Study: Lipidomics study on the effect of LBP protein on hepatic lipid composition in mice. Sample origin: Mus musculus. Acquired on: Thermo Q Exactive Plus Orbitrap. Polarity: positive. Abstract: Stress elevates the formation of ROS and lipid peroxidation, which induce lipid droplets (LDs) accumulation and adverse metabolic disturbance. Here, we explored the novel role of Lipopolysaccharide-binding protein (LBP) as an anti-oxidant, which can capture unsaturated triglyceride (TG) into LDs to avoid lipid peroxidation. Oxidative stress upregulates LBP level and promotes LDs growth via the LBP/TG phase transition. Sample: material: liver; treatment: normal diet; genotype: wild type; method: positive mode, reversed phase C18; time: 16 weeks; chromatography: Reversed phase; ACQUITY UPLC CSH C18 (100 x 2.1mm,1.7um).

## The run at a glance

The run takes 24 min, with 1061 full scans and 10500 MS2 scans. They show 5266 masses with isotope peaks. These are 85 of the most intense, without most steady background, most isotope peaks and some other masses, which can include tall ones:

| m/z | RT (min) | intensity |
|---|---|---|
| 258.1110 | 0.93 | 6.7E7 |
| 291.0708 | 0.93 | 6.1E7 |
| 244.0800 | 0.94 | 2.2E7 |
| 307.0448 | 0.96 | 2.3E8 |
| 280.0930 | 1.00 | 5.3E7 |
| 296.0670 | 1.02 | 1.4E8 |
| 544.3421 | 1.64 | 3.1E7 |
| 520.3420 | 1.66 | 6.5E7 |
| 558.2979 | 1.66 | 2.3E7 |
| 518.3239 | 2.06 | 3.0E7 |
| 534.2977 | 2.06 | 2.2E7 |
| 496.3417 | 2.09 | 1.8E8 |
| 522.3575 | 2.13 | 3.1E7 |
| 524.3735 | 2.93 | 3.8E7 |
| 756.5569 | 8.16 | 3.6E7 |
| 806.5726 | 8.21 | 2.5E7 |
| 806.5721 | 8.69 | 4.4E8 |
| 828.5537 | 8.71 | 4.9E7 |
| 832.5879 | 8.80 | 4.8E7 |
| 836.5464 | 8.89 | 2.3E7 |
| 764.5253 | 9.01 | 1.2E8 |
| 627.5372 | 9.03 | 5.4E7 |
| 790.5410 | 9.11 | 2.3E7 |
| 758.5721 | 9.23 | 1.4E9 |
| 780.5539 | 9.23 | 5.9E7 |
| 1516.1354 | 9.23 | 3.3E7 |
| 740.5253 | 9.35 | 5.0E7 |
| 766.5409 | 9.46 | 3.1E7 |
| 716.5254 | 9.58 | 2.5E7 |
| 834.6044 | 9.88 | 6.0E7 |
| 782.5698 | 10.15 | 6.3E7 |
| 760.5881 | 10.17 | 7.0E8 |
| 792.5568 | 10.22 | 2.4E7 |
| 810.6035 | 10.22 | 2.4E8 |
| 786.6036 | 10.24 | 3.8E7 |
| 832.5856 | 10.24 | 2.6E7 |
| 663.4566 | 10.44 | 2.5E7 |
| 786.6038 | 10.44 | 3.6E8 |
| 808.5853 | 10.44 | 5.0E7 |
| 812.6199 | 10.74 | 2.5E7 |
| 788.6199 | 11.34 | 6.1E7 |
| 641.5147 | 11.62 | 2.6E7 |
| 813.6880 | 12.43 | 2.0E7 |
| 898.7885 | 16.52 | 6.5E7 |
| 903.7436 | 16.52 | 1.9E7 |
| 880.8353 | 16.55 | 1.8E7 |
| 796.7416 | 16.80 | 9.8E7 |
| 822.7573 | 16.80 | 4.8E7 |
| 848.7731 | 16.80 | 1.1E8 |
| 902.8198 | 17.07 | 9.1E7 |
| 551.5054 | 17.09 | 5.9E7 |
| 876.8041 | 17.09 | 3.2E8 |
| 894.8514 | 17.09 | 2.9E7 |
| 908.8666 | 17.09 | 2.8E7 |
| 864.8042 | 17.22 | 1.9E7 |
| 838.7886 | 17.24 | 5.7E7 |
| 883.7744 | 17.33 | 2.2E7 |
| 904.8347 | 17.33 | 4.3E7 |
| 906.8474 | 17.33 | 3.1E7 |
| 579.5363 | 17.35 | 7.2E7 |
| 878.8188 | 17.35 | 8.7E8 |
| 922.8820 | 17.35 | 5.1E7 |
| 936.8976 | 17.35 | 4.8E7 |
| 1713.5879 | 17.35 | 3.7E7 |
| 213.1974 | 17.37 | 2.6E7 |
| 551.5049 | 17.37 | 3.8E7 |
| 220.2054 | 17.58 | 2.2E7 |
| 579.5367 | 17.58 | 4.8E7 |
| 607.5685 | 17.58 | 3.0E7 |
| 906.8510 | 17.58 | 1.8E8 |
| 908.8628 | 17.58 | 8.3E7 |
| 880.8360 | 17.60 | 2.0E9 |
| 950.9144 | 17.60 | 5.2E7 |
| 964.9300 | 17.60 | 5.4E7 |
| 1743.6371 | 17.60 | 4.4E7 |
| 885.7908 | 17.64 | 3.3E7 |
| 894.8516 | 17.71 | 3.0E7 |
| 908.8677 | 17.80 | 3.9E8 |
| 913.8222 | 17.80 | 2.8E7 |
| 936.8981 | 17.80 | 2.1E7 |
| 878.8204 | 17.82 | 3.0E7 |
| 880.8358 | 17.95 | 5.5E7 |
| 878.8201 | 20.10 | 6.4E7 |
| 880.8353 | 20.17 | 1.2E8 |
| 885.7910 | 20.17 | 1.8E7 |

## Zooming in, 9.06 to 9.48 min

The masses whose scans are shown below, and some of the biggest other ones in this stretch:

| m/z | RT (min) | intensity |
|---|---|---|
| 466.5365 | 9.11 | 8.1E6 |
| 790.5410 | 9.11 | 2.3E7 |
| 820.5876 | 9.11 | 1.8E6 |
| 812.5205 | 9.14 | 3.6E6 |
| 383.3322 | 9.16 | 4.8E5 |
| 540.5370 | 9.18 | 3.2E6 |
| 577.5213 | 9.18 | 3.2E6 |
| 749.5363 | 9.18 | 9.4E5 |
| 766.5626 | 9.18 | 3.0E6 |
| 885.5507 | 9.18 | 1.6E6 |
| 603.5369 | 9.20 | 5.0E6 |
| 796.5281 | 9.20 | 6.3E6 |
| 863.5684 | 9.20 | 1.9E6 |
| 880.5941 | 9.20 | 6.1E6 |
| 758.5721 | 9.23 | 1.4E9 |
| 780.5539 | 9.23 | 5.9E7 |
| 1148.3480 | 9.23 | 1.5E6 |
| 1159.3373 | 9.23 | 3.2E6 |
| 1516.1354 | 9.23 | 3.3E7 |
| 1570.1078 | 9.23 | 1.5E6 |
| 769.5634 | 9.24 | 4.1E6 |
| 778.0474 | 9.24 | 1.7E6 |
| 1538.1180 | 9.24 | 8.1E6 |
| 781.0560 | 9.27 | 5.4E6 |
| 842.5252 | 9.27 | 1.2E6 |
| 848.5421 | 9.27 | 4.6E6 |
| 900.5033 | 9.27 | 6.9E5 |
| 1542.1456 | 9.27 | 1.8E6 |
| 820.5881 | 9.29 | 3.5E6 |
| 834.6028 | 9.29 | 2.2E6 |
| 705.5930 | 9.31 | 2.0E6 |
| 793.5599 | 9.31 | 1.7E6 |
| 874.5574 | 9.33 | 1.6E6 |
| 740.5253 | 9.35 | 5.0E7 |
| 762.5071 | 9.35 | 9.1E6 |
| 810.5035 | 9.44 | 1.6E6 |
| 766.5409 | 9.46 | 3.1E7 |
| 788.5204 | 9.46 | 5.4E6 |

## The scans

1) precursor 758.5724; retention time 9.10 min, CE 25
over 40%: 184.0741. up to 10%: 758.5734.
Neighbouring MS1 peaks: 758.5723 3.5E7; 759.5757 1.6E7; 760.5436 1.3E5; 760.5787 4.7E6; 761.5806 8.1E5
[M+H]+ of PC 34:2, C42H80NO8P. (p = 0.99).
Peak formulas, by exact mass:
184.0741 = C5H15NO4P+
758.5734 = C42H81NO8P+ (precursor)

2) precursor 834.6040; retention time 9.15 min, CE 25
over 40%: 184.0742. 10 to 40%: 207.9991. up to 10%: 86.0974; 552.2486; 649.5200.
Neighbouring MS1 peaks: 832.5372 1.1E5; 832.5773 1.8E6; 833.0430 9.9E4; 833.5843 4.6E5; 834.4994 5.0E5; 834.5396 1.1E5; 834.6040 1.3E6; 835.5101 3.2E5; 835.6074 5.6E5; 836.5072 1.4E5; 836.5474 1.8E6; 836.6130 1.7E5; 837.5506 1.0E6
Lipid: PC 40:6 (C48H84NO8P, [M+H]+).
Peak formulas, by exact mass:
86.0974 = C5H12N+
184.0742 = C5H15NO4P+
649.5200 = C36H74O7P+

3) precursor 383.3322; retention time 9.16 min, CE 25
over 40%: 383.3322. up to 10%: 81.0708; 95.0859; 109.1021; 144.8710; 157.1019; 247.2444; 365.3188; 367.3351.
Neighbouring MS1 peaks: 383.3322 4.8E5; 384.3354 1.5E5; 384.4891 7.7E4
Composition C27H43O+; not identified further. (p = 1.00). Likely class: Steroids and steroid derivatives.
Peak formulas, by exact mass:
81.0708 = C6H9+
95.0859 = C7H11+
109.1021 = C8H13+
157.1019 = C12H13+
247.2444 = C18H31+
383.3322 = C27H43O+ (precursor)

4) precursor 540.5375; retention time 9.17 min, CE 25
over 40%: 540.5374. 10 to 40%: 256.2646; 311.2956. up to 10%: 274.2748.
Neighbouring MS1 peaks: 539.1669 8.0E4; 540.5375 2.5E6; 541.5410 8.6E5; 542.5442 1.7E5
Composition C34H70NO3+; not identified further. (p = 0.99).
Peak formulas, by exact mass:
256.2646 = C16H34NO+
540.5374 = C34H70NO3+ (precursor)

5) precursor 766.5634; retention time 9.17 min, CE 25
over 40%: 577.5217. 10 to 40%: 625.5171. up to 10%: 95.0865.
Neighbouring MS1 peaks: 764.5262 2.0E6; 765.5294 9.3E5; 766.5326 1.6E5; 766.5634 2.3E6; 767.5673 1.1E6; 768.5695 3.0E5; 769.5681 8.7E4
Level 3: PG 34:1 | C40H77O10P | [M+NH4]+.
Peak formulas, by exact mass:
95.0865 = C7H11+
577.5217 = C37H69O4+

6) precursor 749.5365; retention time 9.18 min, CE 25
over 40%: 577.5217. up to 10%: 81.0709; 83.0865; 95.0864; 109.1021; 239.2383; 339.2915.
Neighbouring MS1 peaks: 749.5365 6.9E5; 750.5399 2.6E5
Appears at about the same time as scan 5, and together they fit one molecule, C40H77O10P, as [M+NH4]+ there and [M+H]+ here. So this ion is probably C40H78O10P+.
Peak formulas, by exact mass:
81.0709 = C6H9+
83.0865 = C6H11+
95.0864 = C7H11+
109.1021 = C8H13+
239.2383 = C16H31O+
339.2915 = C21H39O3+
577.5217 = C37H69O4+

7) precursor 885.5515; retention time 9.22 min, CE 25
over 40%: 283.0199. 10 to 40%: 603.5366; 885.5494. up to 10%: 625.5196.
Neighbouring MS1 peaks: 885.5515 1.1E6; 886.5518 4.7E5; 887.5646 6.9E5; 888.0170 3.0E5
Composition C45H83NaO13P+; not identified further.

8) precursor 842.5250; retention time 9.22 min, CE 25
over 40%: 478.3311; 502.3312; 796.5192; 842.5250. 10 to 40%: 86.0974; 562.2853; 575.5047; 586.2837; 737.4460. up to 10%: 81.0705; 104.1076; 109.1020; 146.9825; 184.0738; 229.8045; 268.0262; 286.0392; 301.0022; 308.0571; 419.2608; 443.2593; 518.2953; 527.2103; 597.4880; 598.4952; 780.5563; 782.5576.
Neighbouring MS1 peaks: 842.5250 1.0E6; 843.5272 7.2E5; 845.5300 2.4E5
Low-mass fragments fit 104.1076 C5H14NO+, 86.0974 C5H12N+. No formula scored well. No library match.

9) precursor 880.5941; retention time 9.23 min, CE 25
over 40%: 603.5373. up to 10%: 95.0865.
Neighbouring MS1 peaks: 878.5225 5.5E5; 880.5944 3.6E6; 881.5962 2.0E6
Elutes with scan 7, and the two masses fit one molecule, C45H83O13P, as [M+Na]+ there and [M+NH4]+ here. Lipid: PI 36:2 (C45H83O13P, [M+NH4]+).
Peak formulas, by exact mass:
95.0865 = C7H11+
603.5373 = C39H71O4+

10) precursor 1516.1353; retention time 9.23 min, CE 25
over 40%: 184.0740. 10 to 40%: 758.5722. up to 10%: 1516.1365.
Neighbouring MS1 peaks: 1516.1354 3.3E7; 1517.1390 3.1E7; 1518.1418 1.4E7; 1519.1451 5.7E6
Elutes with scan 1, and together they fit one molecule, C42H80NO8P, as [M+H]+ there and [2M+H]+ here. [2M+H]+ of PC 34:2, C42H80NO8P. This ion alone may not settle the call. (p = 0.92).
Peak formulas, by exact mass:
184.0740 = C5H15NO4P+
1516.1365 = C84H161N2O16P2+ (precursor)

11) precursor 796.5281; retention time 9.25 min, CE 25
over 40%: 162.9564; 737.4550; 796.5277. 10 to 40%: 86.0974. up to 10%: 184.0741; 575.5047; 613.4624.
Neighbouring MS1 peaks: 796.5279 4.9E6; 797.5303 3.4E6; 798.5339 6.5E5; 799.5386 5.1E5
Appears at about the same time as scan 1, and the two masses fit one molecule, C42H80NO8P, as [M+H]+ there and [M+K]+ here. The ion is then C42H80KNO8P+.
Peak formulas, by exact mass:
86.0974 = C5H12N+
162.9564 = C2H5KO4P+
737.4550 = C39H71KO8P+
796.5277 = C42H80KNO8P+ (precursor)

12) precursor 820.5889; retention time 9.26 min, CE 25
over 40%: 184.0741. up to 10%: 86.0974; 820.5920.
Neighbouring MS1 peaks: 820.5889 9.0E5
Likely formula C47H82NO8P ([M+H]+, ion C47H83NO8P+). (p = 0.94). Likely class: Glycerophospholipids.
Peak formulas, by exact mass:
86.0974 = C5H12N+
184.0741 = C5H15NO4P+
820.5920 = C47H83NO8P+ (precursor)

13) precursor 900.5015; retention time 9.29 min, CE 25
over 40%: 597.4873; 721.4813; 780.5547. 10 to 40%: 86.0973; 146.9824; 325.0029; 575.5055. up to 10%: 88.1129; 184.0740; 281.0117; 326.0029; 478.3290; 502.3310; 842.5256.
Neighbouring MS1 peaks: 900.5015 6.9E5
Low-mass fragments fit 88.1129 C5H14N+, 86.0973 C5H12N+. No formula scored well. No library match.

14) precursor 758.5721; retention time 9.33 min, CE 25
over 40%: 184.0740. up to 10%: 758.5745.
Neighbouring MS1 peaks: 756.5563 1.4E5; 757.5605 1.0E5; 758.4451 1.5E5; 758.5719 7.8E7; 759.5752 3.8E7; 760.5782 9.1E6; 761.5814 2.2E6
[M+H]+ of PC 34:2, C42H80NO8P. (p = 0.99).
Peak formulas, by exact mass:
184.0740 = C5H15NO4P+
758.5745 = C42H81NO8P+ (precursor)

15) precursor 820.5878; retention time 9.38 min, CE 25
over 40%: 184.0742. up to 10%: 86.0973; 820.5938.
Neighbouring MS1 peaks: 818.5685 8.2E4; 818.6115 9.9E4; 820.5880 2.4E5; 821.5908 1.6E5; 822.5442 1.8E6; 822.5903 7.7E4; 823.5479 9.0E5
Composition C47H83NO8P+; not identified further. (p = 0.99).
Peak formulas, by exact mass:
86.0973 = C5H12N+
184.0742 = C5H15NO4P+
820.5938 = C47H83NO8P+ (precursor)

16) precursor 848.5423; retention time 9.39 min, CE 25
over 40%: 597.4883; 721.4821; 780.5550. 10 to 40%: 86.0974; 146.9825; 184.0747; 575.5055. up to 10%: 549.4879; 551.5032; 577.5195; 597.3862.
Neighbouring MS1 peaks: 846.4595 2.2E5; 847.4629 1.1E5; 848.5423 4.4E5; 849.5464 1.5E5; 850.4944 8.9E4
Composition C45H80NNaO10P+; not identified further. This ion alone may not settle the call. (p = 0.95).
Peak formulas, by exact mass:
86.0974 = C5H12N+
146.9825 = C2H5NaO4P+
549.4879 = C33H66NaO4+
575.5055 = C35H68NaO4+
577.5195 = C35H70NaO4+

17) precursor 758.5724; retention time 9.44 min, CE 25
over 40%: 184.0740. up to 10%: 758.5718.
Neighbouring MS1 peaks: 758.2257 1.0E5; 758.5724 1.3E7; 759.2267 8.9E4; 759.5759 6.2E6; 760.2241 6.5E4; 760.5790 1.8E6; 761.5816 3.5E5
[M+H]+ of PC 34:2, C42H80NO8P. (p = 0.99).
Peak formulas, by exact mass:
184.0740 = C5H15NO4P+
758.5718 = C42H81NO8P+ (precursor)

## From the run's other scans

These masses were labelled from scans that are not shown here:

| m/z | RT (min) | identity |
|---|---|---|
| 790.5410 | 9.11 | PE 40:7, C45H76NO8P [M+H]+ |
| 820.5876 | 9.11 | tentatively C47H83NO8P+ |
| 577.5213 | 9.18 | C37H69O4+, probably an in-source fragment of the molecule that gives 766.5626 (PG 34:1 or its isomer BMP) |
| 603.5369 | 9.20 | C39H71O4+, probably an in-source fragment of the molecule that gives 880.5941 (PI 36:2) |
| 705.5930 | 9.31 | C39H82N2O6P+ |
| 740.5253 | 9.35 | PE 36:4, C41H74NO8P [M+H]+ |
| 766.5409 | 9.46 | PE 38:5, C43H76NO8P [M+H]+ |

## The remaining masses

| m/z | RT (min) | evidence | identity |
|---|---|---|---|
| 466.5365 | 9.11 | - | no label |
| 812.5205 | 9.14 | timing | probably [M+Na]+ of the molecule that gives 790.5410 (PE 40:7) |
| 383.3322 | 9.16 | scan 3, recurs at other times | C27H43O+ (perhaps background, or a peak's tail) |
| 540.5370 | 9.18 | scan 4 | C34H70NO3+ |
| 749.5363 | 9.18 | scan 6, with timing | probably [M+H]+ of the molecule that gives 766.5626 (PG 34:1 or its isomer BMP) |
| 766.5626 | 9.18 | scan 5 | PG 34:1 or its isomer BMP, C40H77O10P [M+NH4]+ |
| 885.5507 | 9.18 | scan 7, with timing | probably [M+Na]+ of the molecule that gives 880.5941 (PI 36:2) |
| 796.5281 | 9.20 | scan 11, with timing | probably [M+K]+ of the molecule that gives 758.5721 (PC 34:2) |
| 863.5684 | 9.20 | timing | probably [M+H]+ of the molecule that gives 880.5941 (PI 36:2) |
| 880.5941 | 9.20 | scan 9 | PI 36:2, C45H83O13P [M+NH4]+ |
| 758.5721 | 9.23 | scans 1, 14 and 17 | PC 34:2, C42H80NO8P [M+H]+ |
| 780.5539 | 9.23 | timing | probably [M+Na]+ of the molecule that gives 758.5721 (PC 34:2) |
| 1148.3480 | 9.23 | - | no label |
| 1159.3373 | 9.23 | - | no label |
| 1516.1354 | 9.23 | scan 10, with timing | probably [2M+H]+ of the molecule that gives 758.5721 (PC 34:2) |
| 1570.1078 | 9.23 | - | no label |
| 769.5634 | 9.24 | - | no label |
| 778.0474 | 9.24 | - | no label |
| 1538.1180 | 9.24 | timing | probably [2M+Na]+ of the molecule that gives 758.5721 (PC 34:2) |
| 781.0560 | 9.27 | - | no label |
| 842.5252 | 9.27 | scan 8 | no label |
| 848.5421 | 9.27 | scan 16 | probably C45H80NNaO10P+ |
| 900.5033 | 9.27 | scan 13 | no label |
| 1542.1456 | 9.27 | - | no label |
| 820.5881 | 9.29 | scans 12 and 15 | probably C47H82NO8P [M+H]+ |
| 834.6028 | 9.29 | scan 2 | PC 40:6, C48H84NO8P [M+H]+ |
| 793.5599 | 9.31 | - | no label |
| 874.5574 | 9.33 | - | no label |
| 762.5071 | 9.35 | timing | probably [M+Na]+ of the molecule that gives 740.5253 (PE 36:4) |
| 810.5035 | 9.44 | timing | probably [M+2Na-H]+ of the molecule that gives 766.5409 (PE 38:5) |
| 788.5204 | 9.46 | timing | probably [M+Na]+ of the molecule that gives 766.5409 (PE 38:5) |

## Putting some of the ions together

- At 9.11 min, 2 masses probably come from one molecule, PE 40:7 (C45H76NO8P): 790.5410 [M+H]+ and 812.5205 [M+Na]+.
- At 9.18 min, 3 masses probably come from one molecule, PG 34:1 or its isomer BMP (C40H77O10P): 766.5626 [M+NH4]+, 749.5363 [M+H]+ and 577.5213 fragment.
- At 9.20 min, 4 masses probably come from one molecule, PI 36:2 (C45H83O13P): 880.5941 [M+NH4]+, 863.5684 [M+H]+, 885.5507 [M+Na]+ and 603.5369 fragment.
- At 9.23 min, 5 masses probably come from one molecule, PC 34:2 (C42H80NO8P): 758.5721 [M+H]+, 780.5539 [M+Na]+, 796.5281 [M+K]+, 1516.1354 [2M+H]+ and 1538.1180 [2M+Na]+.
- At 9.35 min, 2 masses probably come from one molecule, PE 36:4 (C41H74NO8P): 740.5253 [M+H]+ and 762.5071 [M+Na]+.
- At 9.46 min, 3 masses probably come from one molecule, PE 38:5 (C43H76NO8P): 766.5409 [M+H]+, 788.5204 [M+Na]+ and 810.5035 [M+2Na-H]+.